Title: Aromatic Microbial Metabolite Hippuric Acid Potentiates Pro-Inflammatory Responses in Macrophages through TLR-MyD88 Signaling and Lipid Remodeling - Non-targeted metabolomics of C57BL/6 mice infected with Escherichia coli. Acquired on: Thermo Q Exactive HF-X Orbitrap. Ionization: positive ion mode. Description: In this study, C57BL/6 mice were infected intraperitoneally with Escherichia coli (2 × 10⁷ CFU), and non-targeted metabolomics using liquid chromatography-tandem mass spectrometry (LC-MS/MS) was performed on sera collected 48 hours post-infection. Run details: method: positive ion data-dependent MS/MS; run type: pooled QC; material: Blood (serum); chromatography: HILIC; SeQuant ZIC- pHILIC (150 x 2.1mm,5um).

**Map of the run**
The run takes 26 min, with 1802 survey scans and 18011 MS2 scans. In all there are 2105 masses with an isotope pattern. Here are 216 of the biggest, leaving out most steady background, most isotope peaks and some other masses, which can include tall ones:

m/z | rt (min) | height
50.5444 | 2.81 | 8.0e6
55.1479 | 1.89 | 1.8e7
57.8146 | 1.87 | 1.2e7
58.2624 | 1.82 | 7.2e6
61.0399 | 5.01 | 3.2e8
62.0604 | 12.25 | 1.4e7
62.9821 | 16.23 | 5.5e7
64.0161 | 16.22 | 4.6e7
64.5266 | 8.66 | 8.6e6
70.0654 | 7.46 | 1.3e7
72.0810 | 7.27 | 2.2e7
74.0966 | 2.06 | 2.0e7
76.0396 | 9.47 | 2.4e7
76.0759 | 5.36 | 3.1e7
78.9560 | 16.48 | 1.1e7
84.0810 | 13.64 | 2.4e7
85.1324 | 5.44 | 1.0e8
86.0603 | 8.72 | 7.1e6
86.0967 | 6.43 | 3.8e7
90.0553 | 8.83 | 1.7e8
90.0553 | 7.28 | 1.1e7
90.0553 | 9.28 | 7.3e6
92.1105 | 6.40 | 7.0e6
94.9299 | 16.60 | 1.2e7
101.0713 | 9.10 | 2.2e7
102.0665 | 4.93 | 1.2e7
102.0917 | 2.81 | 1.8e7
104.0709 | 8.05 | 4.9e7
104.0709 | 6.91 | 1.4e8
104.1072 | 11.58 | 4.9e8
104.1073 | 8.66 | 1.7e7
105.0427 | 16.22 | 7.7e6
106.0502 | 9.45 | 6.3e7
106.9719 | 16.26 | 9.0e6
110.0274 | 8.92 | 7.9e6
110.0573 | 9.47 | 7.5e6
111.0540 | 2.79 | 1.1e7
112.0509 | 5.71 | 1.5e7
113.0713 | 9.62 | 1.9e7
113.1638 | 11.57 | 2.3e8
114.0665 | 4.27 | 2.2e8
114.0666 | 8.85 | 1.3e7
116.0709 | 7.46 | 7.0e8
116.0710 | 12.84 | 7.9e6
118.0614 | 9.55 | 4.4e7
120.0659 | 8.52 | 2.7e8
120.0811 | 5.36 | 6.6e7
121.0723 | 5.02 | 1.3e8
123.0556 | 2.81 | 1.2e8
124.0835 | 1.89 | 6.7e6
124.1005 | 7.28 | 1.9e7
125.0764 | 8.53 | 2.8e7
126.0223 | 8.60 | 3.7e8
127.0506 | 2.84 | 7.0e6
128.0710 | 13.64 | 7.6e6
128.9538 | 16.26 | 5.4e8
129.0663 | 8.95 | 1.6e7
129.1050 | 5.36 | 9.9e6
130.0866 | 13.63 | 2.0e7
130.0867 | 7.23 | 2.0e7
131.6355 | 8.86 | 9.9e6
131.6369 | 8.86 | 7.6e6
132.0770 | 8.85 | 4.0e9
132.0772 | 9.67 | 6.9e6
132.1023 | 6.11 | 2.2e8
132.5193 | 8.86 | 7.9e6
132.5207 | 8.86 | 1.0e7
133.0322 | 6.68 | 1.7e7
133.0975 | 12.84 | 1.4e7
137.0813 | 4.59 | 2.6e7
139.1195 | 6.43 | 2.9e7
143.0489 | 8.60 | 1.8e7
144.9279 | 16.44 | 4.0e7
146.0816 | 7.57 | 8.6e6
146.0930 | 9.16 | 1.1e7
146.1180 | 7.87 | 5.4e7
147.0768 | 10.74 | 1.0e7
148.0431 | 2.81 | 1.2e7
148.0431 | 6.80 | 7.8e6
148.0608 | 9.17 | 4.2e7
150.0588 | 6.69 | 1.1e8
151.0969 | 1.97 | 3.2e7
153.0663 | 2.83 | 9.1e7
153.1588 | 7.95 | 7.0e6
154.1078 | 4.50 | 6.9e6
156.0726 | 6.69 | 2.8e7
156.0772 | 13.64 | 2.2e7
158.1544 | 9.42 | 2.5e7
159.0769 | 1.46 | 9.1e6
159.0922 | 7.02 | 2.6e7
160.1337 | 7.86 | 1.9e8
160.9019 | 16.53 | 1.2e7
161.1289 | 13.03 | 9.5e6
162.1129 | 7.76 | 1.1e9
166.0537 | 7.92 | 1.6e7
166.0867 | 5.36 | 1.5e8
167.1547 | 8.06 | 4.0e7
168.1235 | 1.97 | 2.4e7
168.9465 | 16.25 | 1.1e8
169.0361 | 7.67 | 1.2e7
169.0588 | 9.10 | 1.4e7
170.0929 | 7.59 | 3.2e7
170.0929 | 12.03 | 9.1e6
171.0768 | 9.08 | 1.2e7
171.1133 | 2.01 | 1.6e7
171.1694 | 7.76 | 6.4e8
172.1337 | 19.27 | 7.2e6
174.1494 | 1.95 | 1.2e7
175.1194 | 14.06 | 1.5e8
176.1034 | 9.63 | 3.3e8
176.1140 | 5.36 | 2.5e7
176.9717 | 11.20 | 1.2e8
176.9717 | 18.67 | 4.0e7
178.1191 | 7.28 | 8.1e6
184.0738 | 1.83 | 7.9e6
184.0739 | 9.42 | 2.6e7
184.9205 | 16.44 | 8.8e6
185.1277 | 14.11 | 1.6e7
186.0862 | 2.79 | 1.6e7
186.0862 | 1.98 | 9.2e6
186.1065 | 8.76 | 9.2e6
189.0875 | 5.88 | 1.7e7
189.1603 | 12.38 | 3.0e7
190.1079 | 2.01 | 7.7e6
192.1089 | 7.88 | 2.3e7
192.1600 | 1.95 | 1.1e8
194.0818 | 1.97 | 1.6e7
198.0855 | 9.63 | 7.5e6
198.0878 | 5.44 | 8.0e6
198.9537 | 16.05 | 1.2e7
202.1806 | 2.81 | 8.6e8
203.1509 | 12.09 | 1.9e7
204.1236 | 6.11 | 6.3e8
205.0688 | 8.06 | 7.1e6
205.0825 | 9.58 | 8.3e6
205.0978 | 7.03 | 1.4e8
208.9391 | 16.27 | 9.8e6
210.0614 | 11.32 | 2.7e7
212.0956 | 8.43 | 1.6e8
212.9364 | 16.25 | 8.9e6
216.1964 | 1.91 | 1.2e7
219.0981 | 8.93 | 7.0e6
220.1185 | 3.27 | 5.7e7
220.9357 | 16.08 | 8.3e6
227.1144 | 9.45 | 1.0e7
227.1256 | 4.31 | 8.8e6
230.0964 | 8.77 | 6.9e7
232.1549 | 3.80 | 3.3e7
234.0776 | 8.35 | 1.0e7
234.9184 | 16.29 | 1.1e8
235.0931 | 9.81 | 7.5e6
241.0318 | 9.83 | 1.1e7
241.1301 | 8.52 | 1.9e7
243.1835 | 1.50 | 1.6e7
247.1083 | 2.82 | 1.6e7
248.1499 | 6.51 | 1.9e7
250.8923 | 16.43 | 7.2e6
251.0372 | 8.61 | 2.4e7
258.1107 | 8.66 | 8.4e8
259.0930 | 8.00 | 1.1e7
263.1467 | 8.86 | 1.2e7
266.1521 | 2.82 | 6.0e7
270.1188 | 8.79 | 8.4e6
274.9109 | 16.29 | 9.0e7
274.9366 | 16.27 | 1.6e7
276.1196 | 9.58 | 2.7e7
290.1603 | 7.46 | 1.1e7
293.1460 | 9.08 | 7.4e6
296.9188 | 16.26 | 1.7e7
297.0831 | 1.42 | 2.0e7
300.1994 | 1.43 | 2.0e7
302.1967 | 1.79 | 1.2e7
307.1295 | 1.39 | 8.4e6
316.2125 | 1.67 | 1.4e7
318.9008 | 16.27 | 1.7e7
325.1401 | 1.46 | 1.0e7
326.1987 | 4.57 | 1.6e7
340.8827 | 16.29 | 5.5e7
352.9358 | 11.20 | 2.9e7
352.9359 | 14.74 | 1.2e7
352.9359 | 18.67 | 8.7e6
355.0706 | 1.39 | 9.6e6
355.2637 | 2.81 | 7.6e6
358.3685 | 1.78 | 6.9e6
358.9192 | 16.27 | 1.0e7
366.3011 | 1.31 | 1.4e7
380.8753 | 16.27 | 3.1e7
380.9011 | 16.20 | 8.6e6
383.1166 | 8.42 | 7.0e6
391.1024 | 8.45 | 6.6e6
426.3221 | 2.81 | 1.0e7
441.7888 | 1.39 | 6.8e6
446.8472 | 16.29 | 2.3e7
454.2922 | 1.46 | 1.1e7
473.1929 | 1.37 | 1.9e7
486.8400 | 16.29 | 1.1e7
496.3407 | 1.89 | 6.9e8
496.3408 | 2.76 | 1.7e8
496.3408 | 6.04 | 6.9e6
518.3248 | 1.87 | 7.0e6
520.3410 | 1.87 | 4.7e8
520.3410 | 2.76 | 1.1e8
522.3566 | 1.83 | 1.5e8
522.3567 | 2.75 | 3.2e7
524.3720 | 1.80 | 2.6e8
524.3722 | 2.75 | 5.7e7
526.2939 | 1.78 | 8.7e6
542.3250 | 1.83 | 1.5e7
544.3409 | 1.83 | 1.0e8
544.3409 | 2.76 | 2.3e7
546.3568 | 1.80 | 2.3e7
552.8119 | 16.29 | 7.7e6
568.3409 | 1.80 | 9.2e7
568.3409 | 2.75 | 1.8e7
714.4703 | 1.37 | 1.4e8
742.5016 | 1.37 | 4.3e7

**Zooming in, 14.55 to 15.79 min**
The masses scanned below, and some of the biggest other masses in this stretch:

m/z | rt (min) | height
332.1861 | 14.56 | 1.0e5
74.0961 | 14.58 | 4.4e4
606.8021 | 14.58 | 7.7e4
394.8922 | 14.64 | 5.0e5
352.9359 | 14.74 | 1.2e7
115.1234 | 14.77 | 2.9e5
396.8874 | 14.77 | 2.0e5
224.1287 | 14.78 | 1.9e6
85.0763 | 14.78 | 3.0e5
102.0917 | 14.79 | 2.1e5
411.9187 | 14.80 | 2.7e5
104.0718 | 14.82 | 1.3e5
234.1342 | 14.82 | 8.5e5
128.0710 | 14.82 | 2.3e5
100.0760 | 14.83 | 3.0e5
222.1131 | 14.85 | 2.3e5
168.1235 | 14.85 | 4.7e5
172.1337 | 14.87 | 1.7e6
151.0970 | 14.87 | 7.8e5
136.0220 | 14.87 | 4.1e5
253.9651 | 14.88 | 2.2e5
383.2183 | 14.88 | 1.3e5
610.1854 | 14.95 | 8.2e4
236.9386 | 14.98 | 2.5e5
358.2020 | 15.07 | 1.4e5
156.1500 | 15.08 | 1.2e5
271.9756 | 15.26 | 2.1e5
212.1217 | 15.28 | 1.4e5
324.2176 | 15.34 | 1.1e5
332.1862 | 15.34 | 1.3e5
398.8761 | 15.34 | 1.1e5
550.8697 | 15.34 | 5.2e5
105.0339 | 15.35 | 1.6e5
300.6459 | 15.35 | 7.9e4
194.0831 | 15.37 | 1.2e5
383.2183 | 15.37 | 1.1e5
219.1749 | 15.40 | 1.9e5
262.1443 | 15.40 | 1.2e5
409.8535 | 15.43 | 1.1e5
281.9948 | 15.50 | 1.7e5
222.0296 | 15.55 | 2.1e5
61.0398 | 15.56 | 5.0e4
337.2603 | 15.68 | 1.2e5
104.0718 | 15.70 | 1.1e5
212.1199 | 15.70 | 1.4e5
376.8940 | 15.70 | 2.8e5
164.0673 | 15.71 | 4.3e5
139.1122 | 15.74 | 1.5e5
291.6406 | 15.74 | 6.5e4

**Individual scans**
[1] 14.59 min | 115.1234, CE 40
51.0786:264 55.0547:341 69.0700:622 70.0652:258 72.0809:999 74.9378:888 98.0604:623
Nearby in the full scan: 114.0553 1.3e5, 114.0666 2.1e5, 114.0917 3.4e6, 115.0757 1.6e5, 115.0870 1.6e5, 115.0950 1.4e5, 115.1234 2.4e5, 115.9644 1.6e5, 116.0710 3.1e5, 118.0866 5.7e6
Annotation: Likely formula C6H14N2 ([M+H]+, ion C6H15N2+). (p = 0.78) The spectrum may be mixed.
Peak formulas, by exact mass: 55.0547 C4H7+ loss of C2H8N2 | 69.0700 C5H9+ loss of CH6N2 | 70.0652 C4H8N+ loss of C2H7N | 72.0809 C4H10N+ loss of C2H5N

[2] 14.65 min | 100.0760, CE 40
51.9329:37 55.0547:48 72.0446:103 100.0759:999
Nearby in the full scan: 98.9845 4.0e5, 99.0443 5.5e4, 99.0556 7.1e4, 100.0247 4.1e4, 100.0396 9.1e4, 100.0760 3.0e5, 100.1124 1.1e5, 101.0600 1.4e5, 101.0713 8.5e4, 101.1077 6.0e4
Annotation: Likely formula C5H9NO ([M+H]+, ion C5H10NO+). (p = 0.78).
Structure candidates for C5H9NO [M+H]+, most likely first: Butyl isocyanate, CCCCN=C=O: 0.37 | other: 0.63
Peak formulas, by exact mass: 55.0547 C4H7+ loss of CH3NO | 72.0446 C3H6NO+ loss of C2H4 | 100.0759 C5H10NO+ (precursor)

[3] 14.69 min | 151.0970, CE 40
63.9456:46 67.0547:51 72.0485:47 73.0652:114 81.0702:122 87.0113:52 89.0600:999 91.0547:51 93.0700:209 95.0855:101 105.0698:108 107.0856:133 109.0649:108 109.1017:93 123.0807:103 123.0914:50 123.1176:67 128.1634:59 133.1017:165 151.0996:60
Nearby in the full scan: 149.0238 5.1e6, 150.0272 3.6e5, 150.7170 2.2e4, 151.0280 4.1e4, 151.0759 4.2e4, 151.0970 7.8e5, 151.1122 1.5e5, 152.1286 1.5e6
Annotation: Likely formula C6H14O4 ([M+H]+, ion C6H15O4+). (p = 0.99). Class: Organooxygen compounds.
Structure candidates for C6H14O4 [M+H]+, most likely first: Triethylene glycol, OCCOCCOCCO: 0.51 | other: 0.49
Peak formulas, by exact mass: 67.0547 C5H7+ | 73.0652 C4H9O+ loss of C2H6O3 | 89.0600 C4H9O2+ loss of C2H6O2

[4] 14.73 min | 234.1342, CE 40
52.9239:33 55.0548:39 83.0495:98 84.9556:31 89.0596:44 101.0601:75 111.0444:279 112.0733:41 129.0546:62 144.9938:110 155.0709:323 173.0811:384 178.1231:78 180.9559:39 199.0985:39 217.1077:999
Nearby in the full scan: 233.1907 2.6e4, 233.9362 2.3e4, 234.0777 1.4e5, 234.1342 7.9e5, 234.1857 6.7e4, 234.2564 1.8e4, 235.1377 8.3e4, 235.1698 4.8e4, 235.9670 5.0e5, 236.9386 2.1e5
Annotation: Ion formula C10H20NO5+; adduct and structure open. (p = 1.00).
Peak formulas, by exact mass: 83.0495 C5H7O+ | 89.0596 C4H9O2+ | 101.0601 C5H9O2+ | 111.0444 C6H7O2+ | 129.0546 C6H9O3+ | 155.0709 C8H11O3+ | 173.0811 C8H13O4+ loss of C2H7NO | 217.1077 C10H17O5+ loss of NH3

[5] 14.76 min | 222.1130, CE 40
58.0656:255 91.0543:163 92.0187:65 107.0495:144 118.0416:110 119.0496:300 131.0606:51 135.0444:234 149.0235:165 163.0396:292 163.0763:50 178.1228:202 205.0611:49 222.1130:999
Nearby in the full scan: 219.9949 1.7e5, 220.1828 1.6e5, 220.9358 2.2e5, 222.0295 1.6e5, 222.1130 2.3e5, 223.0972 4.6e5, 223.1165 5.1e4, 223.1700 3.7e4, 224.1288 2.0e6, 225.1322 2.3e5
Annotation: Likely formula C12H16NO3 ([M]+, ion C12H16NO3+). (p = 0.76).
Structure candidates for C12H16NO3 [M]+, most likely first: C[N+](C)(C)CC(=O)c1ccc(C(=O)O)cc1 (in silico): 0.20 | other: 0.80
Peak formulas, by exact mass: 58.0656 C3H8N+ | 91.0543 C7H7+ | 107.0495 C7H7O+ | 118.0416 C8H6O+• | 119.0496 C8H7O+ | 135.0444 C8H7O2+ loss of C4H9NO | 149.0235 C8H5O3+ loss of C4H11N | 163.0396 C9H7O3+ loss of C3H9N | 163.0763 C10H11O2+ loss of C2H5NO | 178.1228 C11H16NO+ loss of CO2 | 222.1130 C12H16NO3+ (precursor)

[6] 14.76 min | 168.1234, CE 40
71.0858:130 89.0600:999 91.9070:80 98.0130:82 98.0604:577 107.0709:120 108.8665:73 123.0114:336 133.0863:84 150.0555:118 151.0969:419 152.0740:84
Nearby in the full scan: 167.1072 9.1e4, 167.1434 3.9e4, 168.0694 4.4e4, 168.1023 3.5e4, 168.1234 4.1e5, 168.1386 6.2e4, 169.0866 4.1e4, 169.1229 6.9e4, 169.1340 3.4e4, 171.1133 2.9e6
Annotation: Ion formula C6H18NO4+; adduct and structure open. (p = 1.00). Class: Organooxygen compounds.
Peak formulas, by exact mass: 71.0858 C5H11+ | 89.0600 C4H9O2+ | 107.0709 C4H11O3+ loss of C2H7NO | 133.0863 C6H13O3+ loss of H2O + NH3 | 151.0969 C6H15O4+ loss of NH3

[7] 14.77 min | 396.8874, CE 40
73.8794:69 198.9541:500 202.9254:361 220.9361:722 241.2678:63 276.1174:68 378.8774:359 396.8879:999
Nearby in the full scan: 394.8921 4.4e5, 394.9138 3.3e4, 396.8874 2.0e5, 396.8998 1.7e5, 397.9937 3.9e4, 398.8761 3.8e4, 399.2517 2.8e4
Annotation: Likely inorganic or metal-containing ion. (p = 0.80)

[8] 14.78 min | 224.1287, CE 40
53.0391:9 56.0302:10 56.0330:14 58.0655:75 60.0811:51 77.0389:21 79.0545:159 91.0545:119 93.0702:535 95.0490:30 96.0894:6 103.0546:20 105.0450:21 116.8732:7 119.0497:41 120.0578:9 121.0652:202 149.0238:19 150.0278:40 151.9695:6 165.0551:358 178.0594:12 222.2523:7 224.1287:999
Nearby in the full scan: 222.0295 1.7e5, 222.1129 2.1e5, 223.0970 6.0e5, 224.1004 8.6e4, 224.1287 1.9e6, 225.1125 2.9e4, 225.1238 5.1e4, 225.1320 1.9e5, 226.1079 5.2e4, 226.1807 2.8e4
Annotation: Ion formula C12H18NO3+; adduct and structure open. (p = 1.00).
Structure candidates for C12H18NO3 [M]+, most likely first: tyrosine betaine, C[N+](C)(C)C(Cc1ccc(O)cc1)C(=O)O: 0.10 | C[N+](C)(C)CC(OC(=O)O)c1ccccc1 (in silico): 0.05 | other: 0.85
Peak formulas, by exact mass: 58.0655 C3H8N+ | 60.0811 C3H10N+ | 79.0545 C6H7+ | 91.0545 C7H7+ | 93.0702 C7H9+ | 95.0490 C6H7O+ | 119.0497 C8H7O+ | 121.0652 C8H9O+ | 165.0551 C9H9O3+ loss of C3H9N | 224.1287 C12H18NO3+ (precursor)

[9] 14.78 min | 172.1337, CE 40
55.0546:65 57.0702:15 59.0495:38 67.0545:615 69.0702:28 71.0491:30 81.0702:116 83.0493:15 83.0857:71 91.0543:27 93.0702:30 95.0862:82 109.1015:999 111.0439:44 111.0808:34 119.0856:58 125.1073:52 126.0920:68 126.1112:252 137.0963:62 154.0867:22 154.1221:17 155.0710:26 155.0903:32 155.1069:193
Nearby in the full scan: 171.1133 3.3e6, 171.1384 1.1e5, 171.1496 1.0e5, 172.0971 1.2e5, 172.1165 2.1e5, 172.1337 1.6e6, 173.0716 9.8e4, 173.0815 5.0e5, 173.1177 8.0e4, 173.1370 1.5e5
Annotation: Ion formula C9H18NO2+; adduct and structure open. (p = 1.00).
Peak formulas, by exact mass: 55.0546 C4H7+ | 67.0545 C5H7+ | 81.0702 C6H9+ loss of C3H9NO2 | 83.0857 C6H11+ loss of C3H7NO2 | 95.0862 C7H11+ loss of C2H7NO2 | 109.1015 C8H13+ loss of CH5NO2 | 119.0856 C9H11+ loss of 2 H2O + NH3 | 137.0963 C9H13O+ loss of H2O + NH3 | 155.1069 C9H15O2+ loss of NH3

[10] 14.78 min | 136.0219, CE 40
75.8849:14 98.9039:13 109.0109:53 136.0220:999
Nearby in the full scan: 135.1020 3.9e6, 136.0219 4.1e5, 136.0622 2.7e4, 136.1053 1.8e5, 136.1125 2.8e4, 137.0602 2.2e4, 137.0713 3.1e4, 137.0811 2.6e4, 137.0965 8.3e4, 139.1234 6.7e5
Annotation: Ion formula C7H6NS+; adduct and structure open. (p = 0.99).
Peak formulas, by exact mass: 109.0109 C6H5S+ loss of HCN | 136.0220 C7H6NS+ (precursor)

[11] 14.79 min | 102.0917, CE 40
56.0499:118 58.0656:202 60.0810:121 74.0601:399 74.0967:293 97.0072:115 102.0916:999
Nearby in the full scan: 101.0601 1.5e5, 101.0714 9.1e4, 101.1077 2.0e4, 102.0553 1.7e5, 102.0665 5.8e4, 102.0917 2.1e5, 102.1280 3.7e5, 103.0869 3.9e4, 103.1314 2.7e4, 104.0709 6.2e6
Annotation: Ion formula C5H12NO+; adduct and structure open. (p = 0.94).
Peak formulas, by exact mass: 56.0499 C3H6N+ loss of C2H6O | 58.0656 C3H8N+ loss of C2H4O | 60.0810 C3H10N+ loss of C2H2O | 74.0601 C3H8NO+ loss of C2H4 | 74.0967 C4H12N+ loss of CO | 102.0916 C5H12NO+ (precursor)

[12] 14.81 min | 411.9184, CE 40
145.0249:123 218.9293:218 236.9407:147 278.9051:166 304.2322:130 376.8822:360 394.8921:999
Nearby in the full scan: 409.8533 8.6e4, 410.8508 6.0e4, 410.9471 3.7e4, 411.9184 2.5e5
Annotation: Likely inorganic or metal-containing ion. (p = 0.80)

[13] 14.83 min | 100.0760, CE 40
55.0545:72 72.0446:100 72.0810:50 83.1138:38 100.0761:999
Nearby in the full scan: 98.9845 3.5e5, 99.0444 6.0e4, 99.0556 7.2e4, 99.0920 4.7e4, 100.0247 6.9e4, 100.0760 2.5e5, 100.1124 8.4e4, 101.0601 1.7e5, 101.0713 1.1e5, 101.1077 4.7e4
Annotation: Ion formula C5H10NO+; adduct and structure open. (p = 0.99).
Structure candidates for C5H9NO [M+H]+, most likely first: alpha-Valerolactam, CCCC1NC1=O: 0.37 | 1-Formylpyrrolidine, O=CN1CCCC1: 0.10 | 3-methyl-6-oxa-2-azabicyclo[3.1.0]hexane, CC1CC2OC2N1: 0.07 | other: 0.46
Peak formulas, by exact mass: 55.0545 C4H7+ loss of CH3NO | 72.0446 C3H6NO+ loss of C2H4 | 72.0810 C4H10N+ loss of CO | 100.0761 C5H10NO+ (precursor)

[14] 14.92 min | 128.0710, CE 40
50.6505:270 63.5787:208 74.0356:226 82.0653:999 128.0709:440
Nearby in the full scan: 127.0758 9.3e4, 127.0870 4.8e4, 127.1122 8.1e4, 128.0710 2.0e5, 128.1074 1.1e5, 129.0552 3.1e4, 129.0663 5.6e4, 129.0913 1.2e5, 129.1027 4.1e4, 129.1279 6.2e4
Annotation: Ion formula C6H10NO2+; adduct and structure open. This scan alone may not settle the call. (p = 0.95).
Structure candidates for C6H9NO2 [M+H]+, most likely first: 2,3,4,5-tetrahydropyridine-2-carboxylic acid, O=C(O)C1CCCC=N1: 0.08 | 4-Methylene-proline, C=C1CNC(C(=O)O)C1: 0.04 | other: 0.88
Peak formulas, by exact mass: 82.0653 C5H8N+ loss of CH2O2 | 128.0709 C6H10NO2+ (precursor)

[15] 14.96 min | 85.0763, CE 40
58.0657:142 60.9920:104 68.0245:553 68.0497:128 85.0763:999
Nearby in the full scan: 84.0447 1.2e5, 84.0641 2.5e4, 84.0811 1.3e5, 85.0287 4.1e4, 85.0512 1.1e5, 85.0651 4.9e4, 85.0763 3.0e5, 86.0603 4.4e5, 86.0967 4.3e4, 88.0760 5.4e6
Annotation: Likely formula C4H8N2 ([M+H]+, ion C4H9N2+).

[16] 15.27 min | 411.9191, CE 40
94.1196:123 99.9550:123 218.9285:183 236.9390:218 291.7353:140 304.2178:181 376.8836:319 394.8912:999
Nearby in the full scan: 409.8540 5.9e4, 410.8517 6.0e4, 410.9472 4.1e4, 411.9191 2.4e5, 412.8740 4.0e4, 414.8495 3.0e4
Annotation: Likely inorganic or metal-containing ion. (p = 0.80)

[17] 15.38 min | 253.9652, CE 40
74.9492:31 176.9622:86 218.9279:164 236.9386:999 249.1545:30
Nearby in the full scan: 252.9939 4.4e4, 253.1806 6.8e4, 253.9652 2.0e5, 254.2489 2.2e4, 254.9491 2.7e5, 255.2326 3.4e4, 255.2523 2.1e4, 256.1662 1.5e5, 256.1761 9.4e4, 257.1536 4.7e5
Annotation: Mass differences fit NH3 to 236.9386, H2O + NH3 to 218.9279. Ranked ion formulas (unconfirmed): C7H6NNaO4PS+, score 0.63; C4H10KNO5PS+, score 0.36. The first would be C7H6NO4PS as [M+Na]+. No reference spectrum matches.

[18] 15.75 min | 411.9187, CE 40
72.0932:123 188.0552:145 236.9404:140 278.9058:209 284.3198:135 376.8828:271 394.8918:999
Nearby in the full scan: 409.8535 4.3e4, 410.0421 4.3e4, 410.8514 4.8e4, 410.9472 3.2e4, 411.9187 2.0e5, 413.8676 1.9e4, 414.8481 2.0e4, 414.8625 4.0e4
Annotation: Likely inorganic or metal-containing ion. This scan alone may not settle the call. (p = 0.78)

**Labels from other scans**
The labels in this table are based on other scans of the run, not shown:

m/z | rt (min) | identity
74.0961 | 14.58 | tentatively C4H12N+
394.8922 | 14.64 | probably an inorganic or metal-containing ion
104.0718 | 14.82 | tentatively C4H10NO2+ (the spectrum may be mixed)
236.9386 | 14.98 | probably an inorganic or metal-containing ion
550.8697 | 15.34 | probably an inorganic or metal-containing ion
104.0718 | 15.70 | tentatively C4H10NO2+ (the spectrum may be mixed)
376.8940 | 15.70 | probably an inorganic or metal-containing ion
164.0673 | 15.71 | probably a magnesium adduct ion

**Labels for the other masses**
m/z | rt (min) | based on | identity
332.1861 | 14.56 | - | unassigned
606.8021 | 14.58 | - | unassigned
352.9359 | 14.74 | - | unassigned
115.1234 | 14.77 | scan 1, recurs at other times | probably C6H14N2 [M+H]+ (the spectrum may be mixed) (perhaps background, or a peak's tail)
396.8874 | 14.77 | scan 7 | probably an inorganic or metal-containing ion
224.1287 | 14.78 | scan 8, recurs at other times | C12H18NO3+ (perhaps background, or a peak's tail)
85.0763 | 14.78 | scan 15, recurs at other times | probably C4H8N2 [M+H]+ (perhaps background, or a peak's tail)
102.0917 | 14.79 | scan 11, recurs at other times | C5H12NO+ (perhaps background, or a peak's tail)
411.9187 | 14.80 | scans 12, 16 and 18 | probably an inorganic or metal-containing ion
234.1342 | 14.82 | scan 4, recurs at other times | C10H20NO5+ (perhaps background, or a peak's tail)
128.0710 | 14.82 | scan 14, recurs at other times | probably C6H10NO2+ (perhaps background, or a peak's tail)
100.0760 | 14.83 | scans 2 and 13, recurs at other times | probably C5H9NO [M+H]+ (perhaps background, or a peak's tail)
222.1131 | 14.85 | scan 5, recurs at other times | probably C12H16NO3 [M]+ (perhaps background, or a peak's tail)
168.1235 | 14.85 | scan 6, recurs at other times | C6H18NO4+ (perhaps background, or a peak's tail)
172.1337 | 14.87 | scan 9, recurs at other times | C9H18NO2+ (perhaps background, or a peak's tail)
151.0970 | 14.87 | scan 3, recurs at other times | probably C6H14O4 [M+H]+ (perhaps background, or a peak's tail)
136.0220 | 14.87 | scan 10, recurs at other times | C7H6NS+ (perhaps background, or a peak's tail)
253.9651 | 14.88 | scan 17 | unassigned
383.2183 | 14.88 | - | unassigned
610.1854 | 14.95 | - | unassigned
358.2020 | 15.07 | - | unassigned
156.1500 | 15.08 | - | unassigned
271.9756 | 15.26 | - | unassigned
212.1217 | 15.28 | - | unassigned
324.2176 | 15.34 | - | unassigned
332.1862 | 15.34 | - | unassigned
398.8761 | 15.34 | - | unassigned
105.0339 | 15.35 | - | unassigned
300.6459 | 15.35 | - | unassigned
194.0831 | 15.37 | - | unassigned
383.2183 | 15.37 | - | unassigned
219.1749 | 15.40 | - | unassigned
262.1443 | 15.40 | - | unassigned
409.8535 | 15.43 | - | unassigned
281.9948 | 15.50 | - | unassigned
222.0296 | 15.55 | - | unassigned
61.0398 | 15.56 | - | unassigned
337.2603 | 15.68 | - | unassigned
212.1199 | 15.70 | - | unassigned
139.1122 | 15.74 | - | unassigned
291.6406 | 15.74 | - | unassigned